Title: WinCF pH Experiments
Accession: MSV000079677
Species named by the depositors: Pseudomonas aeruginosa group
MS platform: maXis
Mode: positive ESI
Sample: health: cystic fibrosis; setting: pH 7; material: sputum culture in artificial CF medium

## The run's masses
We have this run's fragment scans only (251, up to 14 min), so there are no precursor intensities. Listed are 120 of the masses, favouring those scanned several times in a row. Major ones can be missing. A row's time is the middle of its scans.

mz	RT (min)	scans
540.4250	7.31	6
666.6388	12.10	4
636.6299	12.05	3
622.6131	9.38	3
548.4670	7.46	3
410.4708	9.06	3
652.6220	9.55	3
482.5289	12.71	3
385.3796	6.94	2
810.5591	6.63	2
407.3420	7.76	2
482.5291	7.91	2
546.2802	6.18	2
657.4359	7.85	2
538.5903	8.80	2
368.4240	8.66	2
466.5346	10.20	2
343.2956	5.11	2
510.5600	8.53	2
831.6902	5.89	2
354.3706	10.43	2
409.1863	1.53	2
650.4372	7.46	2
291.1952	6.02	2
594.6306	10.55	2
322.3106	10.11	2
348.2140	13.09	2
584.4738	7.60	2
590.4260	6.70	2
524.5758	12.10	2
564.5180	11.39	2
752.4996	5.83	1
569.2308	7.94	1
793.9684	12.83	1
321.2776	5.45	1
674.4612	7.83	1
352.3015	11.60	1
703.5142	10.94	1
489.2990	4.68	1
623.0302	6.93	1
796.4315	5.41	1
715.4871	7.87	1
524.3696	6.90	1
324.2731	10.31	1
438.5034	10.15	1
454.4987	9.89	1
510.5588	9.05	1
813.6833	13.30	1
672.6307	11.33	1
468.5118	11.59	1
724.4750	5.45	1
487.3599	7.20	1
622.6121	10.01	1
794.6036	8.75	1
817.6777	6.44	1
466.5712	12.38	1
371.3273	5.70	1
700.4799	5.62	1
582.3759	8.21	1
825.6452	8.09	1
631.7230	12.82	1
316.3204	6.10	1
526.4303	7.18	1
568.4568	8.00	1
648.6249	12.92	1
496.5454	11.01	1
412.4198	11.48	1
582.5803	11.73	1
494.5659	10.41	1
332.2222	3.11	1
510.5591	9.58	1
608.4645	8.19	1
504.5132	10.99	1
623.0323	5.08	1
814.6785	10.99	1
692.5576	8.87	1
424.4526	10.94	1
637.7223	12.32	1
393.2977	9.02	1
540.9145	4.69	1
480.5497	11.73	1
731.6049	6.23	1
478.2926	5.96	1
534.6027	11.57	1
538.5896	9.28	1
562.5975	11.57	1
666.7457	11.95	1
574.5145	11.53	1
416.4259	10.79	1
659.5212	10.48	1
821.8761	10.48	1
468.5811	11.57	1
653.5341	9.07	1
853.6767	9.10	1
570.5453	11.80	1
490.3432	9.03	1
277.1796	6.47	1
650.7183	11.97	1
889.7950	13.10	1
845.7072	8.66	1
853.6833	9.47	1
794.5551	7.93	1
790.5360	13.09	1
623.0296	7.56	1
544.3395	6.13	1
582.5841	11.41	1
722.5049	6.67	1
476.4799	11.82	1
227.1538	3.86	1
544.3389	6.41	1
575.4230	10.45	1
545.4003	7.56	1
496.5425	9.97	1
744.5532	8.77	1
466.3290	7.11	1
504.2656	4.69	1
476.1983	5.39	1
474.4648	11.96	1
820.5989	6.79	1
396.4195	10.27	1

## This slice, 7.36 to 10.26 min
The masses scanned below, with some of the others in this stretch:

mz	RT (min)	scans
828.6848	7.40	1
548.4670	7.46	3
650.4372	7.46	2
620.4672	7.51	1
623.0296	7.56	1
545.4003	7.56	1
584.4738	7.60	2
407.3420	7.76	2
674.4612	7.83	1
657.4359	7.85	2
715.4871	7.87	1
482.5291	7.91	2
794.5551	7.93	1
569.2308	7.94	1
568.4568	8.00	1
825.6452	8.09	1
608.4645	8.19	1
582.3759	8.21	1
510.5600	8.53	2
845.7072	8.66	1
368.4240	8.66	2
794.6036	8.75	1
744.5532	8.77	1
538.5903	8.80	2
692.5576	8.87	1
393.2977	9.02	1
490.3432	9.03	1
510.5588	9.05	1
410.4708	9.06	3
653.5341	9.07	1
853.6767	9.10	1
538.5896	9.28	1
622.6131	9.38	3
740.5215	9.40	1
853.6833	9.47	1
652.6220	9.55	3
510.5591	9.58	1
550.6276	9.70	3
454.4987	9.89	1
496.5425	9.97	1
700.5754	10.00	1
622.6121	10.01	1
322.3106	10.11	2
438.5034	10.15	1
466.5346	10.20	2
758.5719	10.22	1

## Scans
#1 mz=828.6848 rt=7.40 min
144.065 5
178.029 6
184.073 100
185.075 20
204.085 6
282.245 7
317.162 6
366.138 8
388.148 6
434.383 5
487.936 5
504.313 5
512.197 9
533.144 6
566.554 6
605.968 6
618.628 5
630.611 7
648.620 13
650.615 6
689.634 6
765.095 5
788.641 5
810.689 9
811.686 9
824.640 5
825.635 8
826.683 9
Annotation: ether phosphatidylcholine; PC O-40:2; C48H94NO7P; [M+H]+.
Assigned peaks: 144.065 C6H10NO3+ | 184.073 C5H15NO4P+

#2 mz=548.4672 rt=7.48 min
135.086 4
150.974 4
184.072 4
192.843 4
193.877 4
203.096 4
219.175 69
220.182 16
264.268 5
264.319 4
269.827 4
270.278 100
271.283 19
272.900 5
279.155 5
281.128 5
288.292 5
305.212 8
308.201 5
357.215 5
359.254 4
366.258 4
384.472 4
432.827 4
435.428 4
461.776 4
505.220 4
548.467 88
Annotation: Tentative composition C34H62NO4+. A better scan would help confirm this. Estimated probability 0.73.
Assigned peaks: 219.175 C15H23O+ | 220.182 C15H24O+• | 264.268 C18H34N+ | 270.278 C17H36NO+ | 305.212 C19H29O3+ | 548.467 C34H62NO4+ precursor

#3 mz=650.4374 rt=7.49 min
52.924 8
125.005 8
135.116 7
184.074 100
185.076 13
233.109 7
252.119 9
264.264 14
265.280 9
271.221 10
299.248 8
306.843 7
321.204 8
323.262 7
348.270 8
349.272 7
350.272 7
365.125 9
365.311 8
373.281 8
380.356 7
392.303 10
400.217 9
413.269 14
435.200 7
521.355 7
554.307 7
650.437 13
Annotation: Likely formula C33H64NO9P ([M+H]+, ion C33H65NO9P+). Estimated probability 0.74.
Assigned peaks: 135.116 C10H15+ | 184.074 C5H15NO4P+ | 321.204 C19H29O4+ | 348.270 C25H34N+ | 349.272 C22H37O3+ | 413.269 C22H40NO4P+• | 650.437 C33H65NO9P+ precursor

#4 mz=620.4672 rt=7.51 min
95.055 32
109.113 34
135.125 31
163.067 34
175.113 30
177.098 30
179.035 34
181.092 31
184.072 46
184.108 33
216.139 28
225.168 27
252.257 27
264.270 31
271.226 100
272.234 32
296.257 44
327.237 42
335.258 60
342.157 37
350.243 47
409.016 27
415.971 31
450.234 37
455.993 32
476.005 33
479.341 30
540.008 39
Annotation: Tentative composition C33H67NO7P+. A better scan would help confirm this.

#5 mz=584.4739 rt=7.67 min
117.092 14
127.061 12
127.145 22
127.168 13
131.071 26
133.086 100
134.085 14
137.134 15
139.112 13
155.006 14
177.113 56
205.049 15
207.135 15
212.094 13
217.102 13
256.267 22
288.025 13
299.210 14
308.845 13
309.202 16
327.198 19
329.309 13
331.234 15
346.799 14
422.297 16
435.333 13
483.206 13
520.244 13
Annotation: Likely formula C30H62O9 ([M+NH4]+, ion C30H66NO9+).

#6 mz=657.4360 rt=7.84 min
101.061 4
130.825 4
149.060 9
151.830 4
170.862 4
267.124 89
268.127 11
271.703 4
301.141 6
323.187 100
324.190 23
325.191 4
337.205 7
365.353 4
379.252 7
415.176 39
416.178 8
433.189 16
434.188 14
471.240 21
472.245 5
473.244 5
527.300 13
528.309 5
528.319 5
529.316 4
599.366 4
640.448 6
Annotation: Tentatively CC(C)(C)c1cc(CCC(=O)OCC(CO)(CO)COC(=O)CCc2cc(C(C)(C)C)c(O)c(C(C)(C)C)c2)cc(C(C)(C)C)c1O or a related isomer (C39H60O8, [M+H]+). Estimated probability 0.51.
Structure candidates for C39H60O8 [M+H]+, most likely first: 0.36 CC(C)(C)c1cc(CCC(=O)OCC(CO)(CO)COC(=O)CCc2cc(C(C)(C)C)c(O)c(C(C)(C)C)c2)cc(C(C)(C)C)c1O | 0.07 CC(C)(C)c1cc(CCC(=O)OCC(C)(COC(=O)CCc2cc(C(C)(C)C)c(O)c(C(C)(C)C)c2)C(O)O)cc(C(C)(C)C)c1O | 0.57 none of these
Assigned peaks: 149.060 C9H9O2+ | 267.124 C14H19O5+ | 301.141 C18H21O4+ | 323.187 C18H27O5+ | 415.176 C23H27O7+ | 471.240 C27H35O7+ | 527.300 C31H43O7+ | 529.316 C31H45O7+

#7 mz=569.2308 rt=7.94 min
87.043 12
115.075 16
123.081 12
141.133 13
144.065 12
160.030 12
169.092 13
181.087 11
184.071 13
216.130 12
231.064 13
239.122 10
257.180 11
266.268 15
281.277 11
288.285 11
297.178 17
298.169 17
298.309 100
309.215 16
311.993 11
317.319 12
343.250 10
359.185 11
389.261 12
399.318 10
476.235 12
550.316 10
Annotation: By mass alone: 144.065 C6H10NO3+, 123.081 C8H11O+, 87.043 C4H7O2+. No formula scored well. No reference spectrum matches.

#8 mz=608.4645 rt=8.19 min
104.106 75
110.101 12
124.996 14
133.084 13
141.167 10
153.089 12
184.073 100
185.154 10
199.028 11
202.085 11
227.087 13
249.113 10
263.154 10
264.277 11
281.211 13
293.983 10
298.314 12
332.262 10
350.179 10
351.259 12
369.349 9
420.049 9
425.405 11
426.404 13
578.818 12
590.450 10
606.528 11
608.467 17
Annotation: LPC 24:0, C32H66NO7P, [M+H]+; lysophosphatidylcholine by its class-specific fragments. The spectrum gives chain length, not branching or attachment site.
Assigned peaks: 104.106 C5H14NO+ | 184.073 C5H15NO4P+ | 185.154 C11H21O2+ | 202.085 C12H12NO2+ | 249.113 C14H17O4+ | 281.211 C17H29O3+ | 590.450 C32H65NO6P+ | 608.467 C32H67NO7P+ precursor

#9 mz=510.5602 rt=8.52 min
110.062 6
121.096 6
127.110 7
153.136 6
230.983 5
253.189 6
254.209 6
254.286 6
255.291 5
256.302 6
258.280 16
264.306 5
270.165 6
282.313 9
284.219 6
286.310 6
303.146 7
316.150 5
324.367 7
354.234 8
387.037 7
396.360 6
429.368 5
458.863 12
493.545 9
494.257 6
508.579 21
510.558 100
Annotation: Tentative composition C34H72NO+. A better scan would help confirm this.

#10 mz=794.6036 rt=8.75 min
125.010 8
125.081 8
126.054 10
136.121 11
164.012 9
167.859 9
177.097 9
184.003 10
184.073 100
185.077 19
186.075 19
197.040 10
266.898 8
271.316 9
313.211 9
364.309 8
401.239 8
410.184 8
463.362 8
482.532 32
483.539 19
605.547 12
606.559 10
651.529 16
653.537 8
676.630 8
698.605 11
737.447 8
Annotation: Lipid: PC O-38:5 (C46H84NO7P, [M+H]+). Sum composition; the individual chains are not resolved.
Assigned peaks: 126.054 C6H8NO2+ | 164.012 C4H7NO4P+ | 184.073 C5H15NO4P+ | 482.532 C32H68NO+ | 605.547 C39H73O4+

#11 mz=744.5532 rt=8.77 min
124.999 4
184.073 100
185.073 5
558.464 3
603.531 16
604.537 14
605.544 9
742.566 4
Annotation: The ion is C41H79NO8P+. Estimated probability 1.00.
Assigned peaks: 184.073 C5H15NO4P+ | 603.531 C39H71O4+

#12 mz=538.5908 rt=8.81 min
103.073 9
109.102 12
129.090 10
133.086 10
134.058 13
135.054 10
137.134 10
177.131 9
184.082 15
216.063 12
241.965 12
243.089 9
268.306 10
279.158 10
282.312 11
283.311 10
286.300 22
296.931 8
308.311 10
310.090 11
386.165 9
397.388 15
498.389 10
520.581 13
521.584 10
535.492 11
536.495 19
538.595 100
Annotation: Tentative composition C36H76NO+. A better scan would help confirm this.

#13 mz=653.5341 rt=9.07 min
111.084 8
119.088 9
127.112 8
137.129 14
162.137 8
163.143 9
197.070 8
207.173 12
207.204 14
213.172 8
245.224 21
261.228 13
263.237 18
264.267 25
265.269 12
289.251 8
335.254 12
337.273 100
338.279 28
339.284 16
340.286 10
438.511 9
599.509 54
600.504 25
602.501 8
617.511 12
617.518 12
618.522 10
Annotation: Tentative composition C39H73O7+. This ion alone may not settle the call.

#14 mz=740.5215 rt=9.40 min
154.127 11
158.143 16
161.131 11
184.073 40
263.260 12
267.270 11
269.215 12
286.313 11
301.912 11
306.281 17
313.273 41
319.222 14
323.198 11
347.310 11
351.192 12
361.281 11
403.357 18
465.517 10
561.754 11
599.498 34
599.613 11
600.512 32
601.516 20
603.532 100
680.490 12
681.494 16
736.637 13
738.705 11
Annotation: The ion is C41H75NO8P+. Estimated probability 0.97. Likely class: Glycerophospholipids.
Assigned peaks: 161.131 C12H17+ | 184.073 C5H15NO4P+ | 269.215 C19H27N+• | 306.281 C20H36NO+ | 313.273 C19H37O3+ | 323.198 C15H32O5P+ | 351.192 C16H32O6P+ | 403.357 C27H47O2+ | 600.512 C35H71NO4P+ | 601.516 C39H69O4+ | 603.532 C39H71O4+

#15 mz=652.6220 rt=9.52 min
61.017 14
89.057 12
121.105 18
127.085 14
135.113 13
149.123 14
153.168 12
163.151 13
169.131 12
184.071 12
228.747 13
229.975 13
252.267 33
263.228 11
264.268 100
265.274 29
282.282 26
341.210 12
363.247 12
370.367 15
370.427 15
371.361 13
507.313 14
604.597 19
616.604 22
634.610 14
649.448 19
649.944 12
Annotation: Probably Cer 41:1;O3, C41H81NO4, as [M+H]+.

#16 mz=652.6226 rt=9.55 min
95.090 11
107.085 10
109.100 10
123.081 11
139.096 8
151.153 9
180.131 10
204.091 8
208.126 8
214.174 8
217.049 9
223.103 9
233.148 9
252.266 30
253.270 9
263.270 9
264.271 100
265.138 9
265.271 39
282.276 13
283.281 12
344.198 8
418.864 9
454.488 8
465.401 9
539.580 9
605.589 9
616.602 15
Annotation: Tentative composition C41H82NO4+. A better scan would help confirm this.

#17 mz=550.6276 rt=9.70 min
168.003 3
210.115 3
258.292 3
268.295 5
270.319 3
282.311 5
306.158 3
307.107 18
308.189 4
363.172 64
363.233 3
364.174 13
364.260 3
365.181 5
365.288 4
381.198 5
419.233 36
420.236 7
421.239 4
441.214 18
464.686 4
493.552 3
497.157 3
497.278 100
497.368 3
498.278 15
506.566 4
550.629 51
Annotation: Tentative composition C38H80N+. Some main peaks are unassigned, so the spectrum may be mixed.

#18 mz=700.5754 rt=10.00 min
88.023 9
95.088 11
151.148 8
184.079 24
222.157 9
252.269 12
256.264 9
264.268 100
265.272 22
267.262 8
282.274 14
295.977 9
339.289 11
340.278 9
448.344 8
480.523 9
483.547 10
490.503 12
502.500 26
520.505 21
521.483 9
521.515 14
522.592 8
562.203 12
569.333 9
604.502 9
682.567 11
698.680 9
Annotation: The fragments point to hexosylceramide: HexCer 18:1;O2/16:0, C40H77NO8, [M+H]+. Double-bond positions are not determined.
Assigned peaks: 151.148 C11H19+ | 252.269 C17H34N+ | 256.264 C16H34NO+ | 264.268 C18H34N+ | 339.289 C21H39O3+ | 502.500 C34H64NO+ | 520.505 C34H66NO2+

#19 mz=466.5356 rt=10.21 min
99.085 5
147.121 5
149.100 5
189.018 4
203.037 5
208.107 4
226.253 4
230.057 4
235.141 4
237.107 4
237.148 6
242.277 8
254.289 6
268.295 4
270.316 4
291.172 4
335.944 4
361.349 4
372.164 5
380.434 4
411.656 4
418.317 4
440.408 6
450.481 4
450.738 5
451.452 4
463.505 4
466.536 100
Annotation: Tentative composition C32H68N+.

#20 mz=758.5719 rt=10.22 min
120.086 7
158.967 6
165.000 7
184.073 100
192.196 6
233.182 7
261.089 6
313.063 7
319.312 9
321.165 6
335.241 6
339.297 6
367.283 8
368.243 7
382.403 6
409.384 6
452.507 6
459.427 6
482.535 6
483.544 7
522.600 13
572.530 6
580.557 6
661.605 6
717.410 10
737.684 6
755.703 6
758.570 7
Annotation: [M+H]+ of PC 34:2, C42H80NO8P (rule-based lipid annotation). Sum composition; the individual chains are not resolved.
Assigned peaks: 184.073 C5H15NO4P+ | 261.089 C11H18O5P+ | 367.283 C22H39O4+ | 368.243 C20H34NO5+ | 382.403 C25H52NO+ | 409.384 C30H49+ | 758.570 C42H81NO8P+ precursor

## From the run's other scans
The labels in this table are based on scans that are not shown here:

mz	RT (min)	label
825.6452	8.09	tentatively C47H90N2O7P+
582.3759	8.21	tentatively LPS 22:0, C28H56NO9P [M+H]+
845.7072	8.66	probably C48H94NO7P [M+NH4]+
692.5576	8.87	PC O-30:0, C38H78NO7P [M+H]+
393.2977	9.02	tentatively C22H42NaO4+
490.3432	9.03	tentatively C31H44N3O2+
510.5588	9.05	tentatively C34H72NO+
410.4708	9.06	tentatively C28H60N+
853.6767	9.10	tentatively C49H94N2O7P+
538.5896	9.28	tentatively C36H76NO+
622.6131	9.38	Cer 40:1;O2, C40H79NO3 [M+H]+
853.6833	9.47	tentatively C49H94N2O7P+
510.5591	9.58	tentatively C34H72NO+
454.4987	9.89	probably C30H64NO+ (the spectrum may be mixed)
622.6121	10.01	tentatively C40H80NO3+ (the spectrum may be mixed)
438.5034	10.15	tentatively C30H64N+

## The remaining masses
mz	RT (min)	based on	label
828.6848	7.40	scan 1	PC O-40:2, C48H94NO7P [M+H]+
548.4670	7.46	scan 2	tentatively C34H62NO4+
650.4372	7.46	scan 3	probably C33H64NO9P [M+H]+
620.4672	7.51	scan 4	tentatively C33H67NO7P+
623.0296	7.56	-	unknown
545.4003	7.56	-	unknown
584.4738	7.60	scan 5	probably C30H62O9 [M+NH4]+
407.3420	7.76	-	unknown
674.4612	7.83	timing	probably [M+NH4]+ of the molecule that gives 657.4359 (C39H60O8), usually a lab contaminant
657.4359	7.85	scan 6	tentatively CC(C)(C)c1cc(CCC(=O)OCC(CO)(CO)COC(=O)CCc2cc(C(C)(C)C)c(O)c(C(C)(C)C)c2)cc(C(C)(C)C)c1O or an isomer, C39H60O8 [M+H]+, usually a lab contaminant
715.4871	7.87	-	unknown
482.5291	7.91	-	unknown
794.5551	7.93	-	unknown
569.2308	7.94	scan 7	unknown
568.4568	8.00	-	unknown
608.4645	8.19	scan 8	LPC 24:0, C32H66NO7P [M+H]+
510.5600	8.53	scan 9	tentatively C34H72NO+
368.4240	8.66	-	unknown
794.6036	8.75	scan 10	PC O-38:5, C46H84NO7P [M+H]+
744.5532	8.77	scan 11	C41H79NO8P+
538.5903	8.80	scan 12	tentatively C36H76NO+
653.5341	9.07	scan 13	tentatively C39H73O7+
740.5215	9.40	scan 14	C41H75NO8P+
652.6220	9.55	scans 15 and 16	likely Cer 41:1;O3, C41H81NO4 [M+H]+
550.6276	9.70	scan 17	tentatively C38H80N+ (the spectrum may be mixed)
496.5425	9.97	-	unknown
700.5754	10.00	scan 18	HexCer 18:1;O2/16:0, C40H77NO8 [M+H]+
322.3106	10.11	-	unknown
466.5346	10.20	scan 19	tentatively C32H68N+
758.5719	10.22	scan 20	PC 34:2, C42H80NO8P [M+H]+

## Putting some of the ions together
- At 7.85 min, 2 masses probably come from one molecule, tentatively CC(C)(C)c1cc(CCC(=O)OCC(CO)(CO)COC(=O)CCc2cc(C(C)(C)C)c(O)c(C(C)(C)C)c2)cc(C(C)(C)C)c1O or an isomer (C39H60O8), usually a lab contaminant: 657.4359 [M+H]+ and 674.4612 [M+NH4]+.